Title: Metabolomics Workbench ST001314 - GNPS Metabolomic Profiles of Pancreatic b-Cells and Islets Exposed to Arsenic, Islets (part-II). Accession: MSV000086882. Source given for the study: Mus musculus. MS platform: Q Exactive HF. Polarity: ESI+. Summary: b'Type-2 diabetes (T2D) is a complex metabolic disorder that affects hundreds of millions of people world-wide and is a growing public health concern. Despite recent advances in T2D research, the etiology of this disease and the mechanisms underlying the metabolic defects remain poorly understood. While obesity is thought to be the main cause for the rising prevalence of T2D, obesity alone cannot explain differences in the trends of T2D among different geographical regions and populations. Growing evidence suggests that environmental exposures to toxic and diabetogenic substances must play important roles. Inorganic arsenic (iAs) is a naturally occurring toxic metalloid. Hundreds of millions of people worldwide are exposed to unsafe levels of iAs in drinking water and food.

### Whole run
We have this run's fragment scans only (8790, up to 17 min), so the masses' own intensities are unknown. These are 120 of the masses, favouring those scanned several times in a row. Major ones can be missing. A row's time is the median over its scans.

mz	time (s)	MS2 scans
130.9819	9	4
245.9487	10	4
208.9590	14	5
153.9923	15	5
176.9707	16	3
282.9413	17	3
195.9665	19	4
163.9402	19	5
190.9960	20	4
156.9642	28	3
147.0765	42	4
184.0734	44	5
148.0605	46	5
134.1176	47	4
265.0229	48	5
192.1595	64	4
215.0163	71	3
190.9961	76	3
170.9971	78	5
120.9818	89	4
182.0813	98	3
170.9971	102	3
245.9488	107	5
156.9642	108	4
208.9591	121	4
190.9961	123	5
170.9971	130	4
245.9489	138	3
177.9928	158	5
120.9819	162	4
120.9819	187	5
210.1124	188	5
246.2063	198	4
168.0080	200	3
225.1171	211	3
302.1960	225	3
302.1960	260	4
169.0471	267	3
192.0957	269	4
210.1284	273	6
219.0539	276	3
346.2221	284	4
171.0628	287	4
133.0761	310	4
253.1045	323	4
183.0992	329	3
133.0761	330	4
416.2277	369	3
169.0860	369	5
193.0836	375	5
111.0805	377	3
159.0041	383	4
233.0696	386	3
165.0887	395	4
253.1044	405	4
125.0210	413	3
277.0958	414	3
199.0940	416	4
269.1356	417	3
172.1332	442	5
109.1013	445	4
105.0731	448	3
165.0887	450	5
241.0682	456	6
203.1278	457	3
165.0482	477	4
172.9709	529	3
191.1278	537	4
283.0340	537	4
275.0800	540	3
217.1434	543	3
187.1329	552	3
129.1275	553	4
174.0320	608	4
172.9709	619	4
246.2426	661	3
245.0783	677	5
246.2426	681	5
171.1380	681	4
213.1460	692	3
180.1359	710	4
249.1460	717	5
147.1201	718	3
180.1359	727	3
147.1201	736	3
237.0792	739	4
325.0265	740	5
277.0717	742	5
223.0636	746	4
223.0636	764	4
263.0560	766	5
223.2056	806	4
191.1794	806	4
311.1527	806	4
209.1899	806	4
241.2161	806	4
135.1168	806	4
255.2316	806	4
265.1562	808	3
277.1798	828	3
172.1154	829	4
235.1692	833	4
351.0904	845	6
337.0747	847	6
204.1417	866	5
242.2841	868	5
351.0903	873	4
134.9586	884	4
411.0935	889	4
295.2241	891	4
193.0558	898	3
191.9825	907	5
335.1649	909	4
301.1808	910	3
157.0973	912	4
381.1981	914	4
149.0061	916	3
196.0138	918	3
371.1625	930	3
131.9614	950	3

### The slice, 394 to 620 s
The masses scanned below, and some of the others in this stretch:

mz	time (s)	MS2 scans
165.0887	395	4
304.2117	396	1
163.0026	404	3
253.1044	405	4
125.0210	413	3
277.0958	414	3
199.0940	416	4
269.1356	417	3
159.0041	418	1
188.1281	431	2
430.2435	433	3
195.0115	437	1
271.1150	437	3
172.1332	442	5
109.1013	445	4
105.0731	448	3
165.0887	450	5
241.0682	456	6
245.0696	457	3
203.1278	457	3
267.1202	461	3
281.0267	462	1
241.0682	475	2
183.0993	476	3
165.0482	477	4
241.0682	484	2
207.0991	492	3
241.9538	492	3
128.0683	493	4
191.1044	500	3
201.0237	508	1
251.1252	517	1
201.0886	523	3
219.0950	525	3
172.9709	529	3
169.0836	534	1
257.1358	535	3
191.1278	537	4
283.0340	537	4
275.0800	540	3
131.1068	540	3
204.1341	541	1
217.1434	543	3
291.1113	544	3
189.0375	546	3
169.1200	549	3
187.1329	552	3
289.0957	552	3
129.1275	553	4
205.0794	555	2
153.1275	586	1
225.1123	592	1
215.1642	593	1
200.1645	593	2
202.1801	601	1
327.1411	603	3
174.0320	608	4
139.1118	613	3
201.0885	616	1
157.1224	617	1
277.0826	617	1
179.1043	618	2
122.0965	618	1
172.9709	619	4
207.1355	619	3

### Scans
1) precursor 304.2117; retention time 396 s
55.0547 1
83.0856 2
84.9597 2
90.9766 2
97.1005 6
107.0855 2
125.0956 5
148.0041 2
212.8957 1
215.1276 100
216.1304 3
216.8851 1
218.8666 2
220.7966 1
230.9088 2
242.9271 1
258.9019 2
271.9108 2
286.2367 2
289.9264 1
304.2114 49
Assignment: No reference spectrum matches. Formula candidates: C15H30NO5+ 0.42.

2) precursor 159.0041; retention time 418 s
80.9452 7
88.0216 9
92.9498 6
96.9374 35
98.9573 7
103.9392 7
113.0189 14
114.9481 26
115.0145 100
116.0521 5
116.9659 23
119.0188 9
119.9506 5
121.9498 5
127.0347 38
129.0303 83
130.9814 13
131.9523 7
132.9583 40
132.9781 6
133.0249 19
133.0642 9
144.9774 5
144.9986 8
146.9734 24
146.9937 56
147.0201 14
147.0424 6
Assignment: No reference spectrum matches. No formula scored well. Precursor loses CO2 to 115.0145.

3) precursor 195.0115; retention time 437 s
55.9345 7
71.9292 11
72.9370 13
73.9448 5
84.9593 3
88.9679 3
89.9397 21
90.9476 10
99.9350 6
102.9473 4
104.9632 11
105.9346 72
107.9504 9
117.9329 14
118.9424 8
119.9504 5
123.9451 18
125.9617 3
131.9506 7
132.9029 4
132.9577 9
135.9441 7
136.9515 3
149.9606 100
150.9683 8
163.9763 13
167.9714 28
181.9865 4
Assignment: Likely inorganic or metal-containing ion. (p = 0.80)

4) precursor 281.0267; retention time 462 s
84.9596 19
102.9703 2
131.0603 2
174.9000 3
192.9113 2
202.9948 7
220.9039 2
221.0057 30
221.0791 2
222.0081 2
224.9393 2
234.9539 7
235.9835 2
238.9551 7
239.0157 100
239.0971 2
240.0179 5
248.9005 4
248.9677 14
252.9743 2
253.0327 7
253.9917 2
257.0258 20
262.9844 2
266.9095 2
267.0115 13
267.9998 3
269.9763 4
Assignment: Tentatively Aceglatone, CC(=O)OC1C(=O)OC2C(OC(C)=O)C(=O)OC12 or a related isomer (C10H10O8, [M+Na]+). (p = 0.51).
Structure candidates for C10H10O8 [M+Na]+, most likely first:
Aceglatone, CC(=O)OC1C(=O)OC2C(OC(C)=O)C(=O)OC12 0.42
CC(=O)OC(=O)CC(=O)C(=O)CC(=O)OC(C)=O (in silico) 0.03
not listed 0.55
Fragment ions:
267.0115 = C9H8NaO8+ (CH2 lost)
239.0157 = C8H8NaO7+ (C2H2O lost)
221.0057 = C8H6NaO6+ (C2H4O2 lost)

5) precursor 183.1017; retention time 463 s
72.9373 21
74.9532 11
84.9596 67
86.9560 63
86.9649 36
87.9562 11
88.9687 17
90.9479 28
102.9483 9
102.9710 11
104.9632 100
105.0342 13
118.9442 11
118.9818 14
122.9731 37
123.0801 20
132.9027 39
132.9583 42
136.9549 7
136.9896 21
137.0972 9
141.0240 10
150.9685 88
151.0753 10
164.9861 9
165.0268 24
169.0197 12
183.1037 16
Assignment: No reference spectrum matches. No formula scored well. Precursor loses C2H4O2 to 123.0801.

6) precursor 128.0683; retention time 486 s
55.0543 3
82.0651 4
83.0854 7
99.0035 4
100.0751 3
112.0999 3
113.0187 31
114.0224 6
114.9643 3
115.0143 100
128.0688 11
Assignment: Composition C4H11NNaO2+; not identified further. This ion alone may not settle the call. Much of the strong signal is not assigned to this ion.

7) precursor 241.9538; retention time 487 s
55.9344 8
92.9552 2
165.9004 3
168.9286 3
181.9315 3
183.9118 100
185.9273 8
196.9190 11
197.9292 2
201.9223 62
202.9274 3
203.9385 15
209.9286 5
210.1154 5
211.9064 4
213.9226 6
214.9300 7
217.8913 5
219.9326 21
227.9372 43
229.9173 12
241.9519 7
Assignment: Likely inorganic or metal-containing ion. (p = 0.80)

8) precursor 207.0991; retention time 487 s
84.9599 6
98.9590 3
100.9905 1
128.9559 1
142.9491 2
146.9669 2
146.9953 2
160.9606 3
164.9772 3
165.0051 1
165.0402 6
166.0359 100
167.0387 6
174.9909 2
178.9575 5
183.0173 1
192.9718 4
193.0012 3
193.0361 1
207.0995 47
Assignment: Composition C10H16NaO3+; not identified further. This ion alone may not settle the call.

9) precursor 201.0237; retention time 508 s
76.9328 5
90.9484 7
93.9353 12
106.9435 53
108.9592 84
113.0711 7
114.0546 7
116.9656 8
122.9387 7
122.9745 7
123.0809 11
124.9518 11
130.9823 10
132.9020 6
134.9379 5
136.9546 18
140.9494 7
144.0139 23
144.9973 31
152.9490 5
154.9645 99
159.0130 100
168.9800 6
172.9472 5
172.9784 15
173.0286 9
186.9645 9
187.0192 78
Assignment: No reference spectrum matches. No formula scored well. Precursor loses C2H2O to 159.0130.

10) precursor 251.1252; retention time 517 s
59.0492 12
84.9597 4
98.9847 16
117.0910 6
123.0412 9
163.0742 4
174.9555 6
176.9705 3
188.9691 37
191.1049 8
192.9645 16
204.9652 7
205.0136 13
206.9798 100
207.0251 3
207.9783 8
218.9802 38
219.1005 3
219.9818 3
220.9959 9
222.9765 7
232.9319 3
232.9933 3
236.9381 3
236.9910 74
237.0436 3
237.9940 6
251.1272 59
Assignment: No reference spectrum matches. No formula scored well.

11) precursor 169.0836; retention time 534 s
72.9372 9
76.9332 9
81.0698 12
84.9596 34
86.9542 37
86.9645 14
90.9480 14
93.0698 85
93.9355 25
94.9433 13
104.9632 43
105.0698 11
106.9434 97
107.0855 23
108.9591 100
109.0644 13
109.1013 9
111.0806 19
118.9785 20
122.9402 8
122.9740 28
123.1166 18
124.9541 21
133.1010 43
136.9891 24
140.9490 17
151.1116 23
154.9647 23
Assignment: Likely inorganic or metal-containing ion. (p = 0.80)

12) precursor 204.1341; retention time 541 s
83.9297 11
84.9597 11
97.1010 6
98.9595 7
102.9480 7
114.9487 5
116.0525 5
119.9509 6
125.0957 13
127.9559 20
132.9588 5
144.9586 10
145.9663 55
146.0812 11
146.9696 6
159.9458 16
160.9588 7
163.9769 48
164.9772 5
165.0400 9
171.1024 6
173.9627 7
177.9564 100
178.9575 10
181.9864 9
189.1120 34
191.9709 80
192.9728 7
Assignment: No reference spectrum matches. No formula scored well.

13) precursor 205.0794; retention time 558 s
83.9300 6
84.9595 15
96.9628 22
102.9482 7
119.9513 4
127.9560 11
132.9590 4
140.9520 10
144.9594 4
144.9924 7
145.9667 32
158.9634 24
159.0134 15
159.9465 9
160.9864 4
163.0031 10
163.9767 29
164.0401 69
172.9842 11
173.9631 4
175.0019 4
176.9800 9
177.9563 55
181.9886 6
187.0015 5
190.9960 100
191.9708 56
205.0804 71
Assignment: Best ion formula, uncertain: C11H13N2S+. This spectrum alone may not be enough to confirm it. Much of the strong signal is not assigned to this ion.

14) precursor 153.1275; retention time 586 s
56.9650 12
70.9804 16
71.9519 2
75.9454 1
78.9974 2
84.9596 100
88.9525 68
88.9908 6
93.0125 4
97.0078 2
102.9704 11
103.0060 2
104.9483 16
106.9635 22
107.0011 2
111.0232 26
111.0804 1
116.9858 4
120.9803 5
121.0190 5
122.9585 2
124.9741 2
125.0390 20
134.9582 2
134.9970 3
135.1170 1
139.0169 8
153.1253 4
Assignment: Composition C10H17O+; not identified further. A better scan would help confirm this. Much of the strong signal is not assigned to this ion.

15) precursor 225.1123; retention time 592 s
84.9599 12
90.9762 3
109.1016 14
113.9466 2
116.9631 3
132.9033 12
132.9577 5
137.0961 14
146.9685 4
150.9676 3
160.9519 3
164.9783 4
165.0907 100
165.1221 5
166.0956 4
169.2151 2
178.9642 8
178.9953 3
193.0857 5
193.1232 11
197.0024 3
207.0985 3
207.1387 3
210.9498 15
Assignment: Ion C12H17O4+, likely [M+H]+ of C12H16O4; structure open. (p = 0.72).
Structure candidates for C12H16O4 [M+H]+, most likely first:
CC(=O)OC1CC2C(=O)C(=O)C1(C)C2(C)C 0.28
not listed 0.72
Fragment ions:
193.0857 = C11H13O3+ (CH4O lost)
165.0907 = C10H13O2+ (C2H4O2 lost)
137.0961 = C9H13O+ (C3H4O3 lost)
109.1016 = C8H13+

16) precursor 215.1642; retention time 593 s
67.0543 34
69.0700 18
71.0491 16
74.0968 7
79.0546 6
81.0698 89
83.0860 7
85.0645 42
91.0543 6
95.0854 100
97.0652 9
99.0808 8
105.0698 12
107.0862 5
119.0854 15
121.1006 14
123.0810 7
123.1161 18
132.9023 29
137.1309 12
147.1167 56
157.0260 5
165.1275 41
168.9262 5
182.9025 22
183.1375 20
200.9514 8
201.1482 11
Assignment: Ion C12H23O3+, likely [M+H]+ of C12H22O3; structure open. (p = 0.98).
Fragment ions:
201.1482 = C11H21O3+ (CH2 lost)
183.1375 = C11H19O2+ (CH4O lost)
165.1275 = C11H17O+
147.1167 = C11H15+
123.1161 = C9H15+ (C3H8O3 lost)
121.1006 = C9H13+
119.0854 = C9H11+
107.0862 = C8H11+
105.0698 = C8H9+
99.0808 = C6H11O+
97.0652 = C6H9O+
95.0854 = C7H11+
91.0543 = C7H7+
85.0645 = C5H9O+
83.0860 = C6H11+
81.0698 = C6H9+
79.0546 = C6H7+
71.0491 = C4H7O+
69.0700 = C5H9+
67.0543 = C5H7+

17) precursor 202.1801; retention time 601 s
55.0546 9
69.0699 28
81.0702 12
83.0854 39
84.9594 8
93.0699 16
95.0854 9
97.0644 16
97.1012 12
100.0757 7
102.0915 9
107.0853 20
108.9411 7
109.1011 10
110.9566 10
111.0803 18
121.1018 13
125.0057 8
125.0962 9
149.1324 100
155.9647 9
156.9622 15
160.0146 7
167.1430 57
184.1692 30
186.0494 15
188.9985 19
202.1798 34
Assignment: Composition C11H24NO2+; not identified further. (p = 1.00).
Fragment ions:
202.1798 = C11H24NO2+ precursor
184.1692 = C11H22NO+ (H2O lost)
167.1430 = C11H19O+ (H2O + NH3 lost)
149.1324 = C11H17+ (2 H2O + NH3 lost)
125.0962 = C8H13O+
121.1018 = C9H13+
111.0803 = C7H11O+
109.1011 = C8H13+
107.0853 = C8H11+
97.1012 = C7H13+
97.0644 = C6H9O+
95.0854 = C7H11+
93.0699 = C7H9+
83.0854 = C6H11+
81.0702 = C6H9+
69.0699 = C5H9+
55.0546 = C4H7+

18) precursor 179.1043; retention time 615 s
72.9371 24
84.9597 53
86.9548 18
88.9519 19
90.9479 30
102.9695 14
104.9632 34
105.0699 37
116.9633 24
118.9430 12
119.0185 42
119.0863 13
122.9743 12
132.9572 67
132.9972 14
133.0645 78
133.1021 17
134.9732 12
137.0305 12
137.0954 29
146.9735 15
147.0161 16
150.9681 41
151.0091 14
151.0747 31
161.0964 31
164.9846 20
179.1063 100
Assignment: Composition C9H16NaO2+; not identified further. This ion alone may not settle the call. Much of the strong signal is not assigned to this ion.

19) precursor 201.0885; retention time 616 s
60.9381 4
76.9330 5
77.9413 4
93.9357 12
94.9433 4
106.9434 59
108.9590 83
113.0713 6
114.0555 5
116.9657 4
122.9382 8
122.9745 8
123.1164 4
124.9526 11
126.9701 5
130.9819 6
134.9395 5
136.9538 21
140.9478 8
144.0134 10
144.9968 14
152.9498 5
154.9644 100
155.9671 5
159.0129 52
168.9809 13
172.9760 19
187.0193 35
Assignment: Composition C11H14NaO2+; not identified further. This ion alone may not settle the call. Much of the strong signal is not assigned to this ion.

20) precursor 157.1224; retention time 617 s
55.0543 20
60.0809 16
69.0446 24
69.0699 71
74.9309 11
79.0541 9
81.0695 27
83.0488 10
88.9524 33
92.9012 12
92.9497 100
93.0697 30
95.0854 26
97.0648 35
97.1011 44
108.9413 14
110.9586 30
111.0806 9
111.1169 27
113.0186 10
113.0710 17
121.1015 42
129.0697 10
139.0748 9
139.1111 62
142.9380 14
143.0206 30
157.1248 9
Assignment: Ion C9H17O2+, likely [M+H]+ of C9H16O2; structure open. (p = 0.94).
Structure candidates for C9H16O2 [M+H]+, most likely first:
Delta-nonalactone, CCCCC1CCCC(=O)O1 0.19
-Nonanolactone, CCCCCC1CCC(=O)O1 0.05
8-ethyloxocan-2-one, CCC1CCCCCC(=O)O1 0.05
3-Methyl-4-octanolide, CCCCC1OC(=O)CC1C 0.03
not listed 0.68
Fragment ions:
139.1111 = C9H15O+ (H2O lost)
121.1015 = C9H13+ (2 H2O lost)
111.1169 = C8H15+ (CH2O2 lost)
111.0806 = C7H11O+ (C2H6O lost)
97.1011 = C7H13+ (C2H4O2 lost)
97.0648 = C6H9O+ (C3H8O lost)
95.0854 = C7H11+ (C2H6O2 lost)
93.0697 = C7H9+
83.0488 = C5H7O+ (C4H10O lost)
81.0695 = C6H9+ (C3H8O2 lost)
79.0541 = C6H7+
69.0699 = C5H9+ (C4H8O2 lost)
55.0543 = C4H7+

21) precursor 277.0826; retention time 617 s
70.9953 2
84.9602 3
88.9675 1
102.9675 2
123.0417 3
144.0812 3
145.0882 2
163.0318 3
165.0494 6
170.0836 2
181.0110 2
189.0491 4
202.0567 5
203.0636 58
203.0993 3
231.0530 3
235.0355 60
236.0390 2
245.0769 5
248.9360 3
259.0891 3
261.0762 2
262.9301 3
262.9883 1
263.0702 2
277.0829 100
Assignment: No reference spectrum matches. Formula candidates: C14H17N2S2+ 0.40. Precursor loses C3H6 to 235.0355.

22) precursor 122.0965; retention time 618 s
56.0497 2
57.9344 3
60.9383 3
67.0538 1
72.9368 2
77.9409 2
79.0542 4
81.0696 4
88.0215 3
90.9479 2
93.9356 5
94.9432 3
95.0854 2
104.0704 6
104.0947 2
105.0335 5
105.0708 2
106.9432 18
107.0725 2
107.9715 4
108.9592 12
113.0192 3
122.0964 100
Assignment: Best ion formula, uncertain: C8H12N+. This spectrum alone may not be enough to confirm it.

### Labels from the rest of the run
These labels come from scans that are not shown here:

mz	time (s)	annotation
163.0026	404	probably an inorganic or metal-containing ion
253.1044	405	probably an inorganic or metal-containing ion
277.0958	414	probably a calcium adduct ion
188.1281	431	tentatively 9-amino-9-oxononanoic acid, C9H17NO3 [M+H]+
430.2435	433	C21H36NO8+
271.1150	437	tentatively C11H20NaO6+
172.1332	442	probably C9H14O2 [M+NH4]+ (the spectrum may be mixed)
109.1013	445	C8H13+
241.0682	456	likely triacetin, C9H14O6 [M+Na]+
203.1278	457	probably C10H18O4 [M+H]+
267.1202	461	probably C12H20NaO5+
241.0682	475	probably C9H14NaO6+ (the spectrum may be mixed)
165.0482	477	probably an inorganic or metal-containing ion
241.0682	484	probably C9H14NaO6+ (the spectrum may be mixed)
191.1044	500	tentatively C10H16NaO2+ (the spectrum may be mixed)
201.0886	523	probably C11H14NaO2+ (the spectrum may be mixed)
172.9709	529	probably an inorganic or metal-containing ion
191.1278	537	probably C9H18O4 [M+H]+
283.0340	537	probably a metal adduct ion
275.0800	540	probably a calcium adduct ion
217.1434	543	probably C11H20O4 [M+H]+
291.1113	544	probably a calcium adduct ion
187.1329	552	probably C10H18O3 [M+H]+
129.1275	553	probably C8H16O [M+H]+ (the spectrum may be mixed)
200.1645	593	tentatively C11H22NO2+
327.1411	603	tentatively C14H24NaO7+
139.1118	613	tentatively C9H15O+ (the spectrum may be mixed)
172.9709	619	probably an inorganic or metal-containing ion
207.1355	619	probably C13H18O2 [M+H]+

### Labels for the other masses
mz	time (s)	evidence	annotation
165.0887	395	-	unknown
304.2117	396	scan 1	unknown
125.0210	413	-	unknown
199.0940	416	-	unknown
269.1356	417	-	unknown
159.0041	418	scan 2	unknown
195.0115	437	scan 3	probably an inorganic or metal-containing ion
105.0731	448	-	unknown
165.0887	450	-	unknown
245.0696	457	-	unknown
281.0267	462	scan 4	tentatively Aceglatone or an isomer, C10H10O8 [M+Na]+
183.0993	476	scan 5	unknown
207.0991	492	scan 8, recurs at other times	probably C10H16NaO3+ (perhaps background, or a peak's tail)
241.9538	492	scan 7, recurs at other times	probably an inorganic or metal-containing ion (perhaps background, or a peak's tail)
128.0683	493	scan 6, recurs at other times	probably C4H11NNaO2+ (the spectrum may be mixed) (perhaps background, or a peak's tail)
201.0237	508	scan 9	unknown
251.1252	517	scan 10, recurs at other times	unknown (perhaps background, or a peak's tail)
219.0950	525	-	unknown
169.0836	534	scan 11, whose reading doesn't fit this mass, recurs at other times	unknown (perhaps background, or a peak's tail)
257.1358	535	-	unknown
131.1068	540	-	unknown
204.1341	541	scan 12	unknown
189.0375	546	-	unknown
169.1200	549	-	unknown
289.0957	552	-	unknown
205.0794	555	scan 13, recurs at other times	tentatively C11H13N2S+ (the spectrum may be mixed) (perhaps background, or a peak's tail)
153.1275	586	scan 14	probably C10H17O+ (the spectrum may be mixed)
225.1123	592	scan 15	probably C12H16O4 [M+H]+
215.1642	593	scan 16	probably C12H22O3 [M+H]+
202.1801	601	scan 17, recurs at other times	C11H24NO2+ (perhaps background, or a peak's tail)
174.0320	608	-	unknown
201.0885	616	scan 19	probably C11H14NaO2+ (the spectrum may be mixed)
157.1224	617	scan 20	probably C9H16O2 [M+H]+
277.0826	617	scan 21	unknown
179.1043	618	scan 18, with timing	probably [M+Na]+ of the molecule that gives 157.1224 (C9H16O2)
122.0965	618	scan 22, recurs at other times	tentatively C8H12N+ (perhaps background, or a peak's tail)

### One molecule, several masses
- At 617 s, 2 masses probably come from one molecule, C9H16O2: 157.1224 [M+H]+ and 179.1043 [M+Na]+.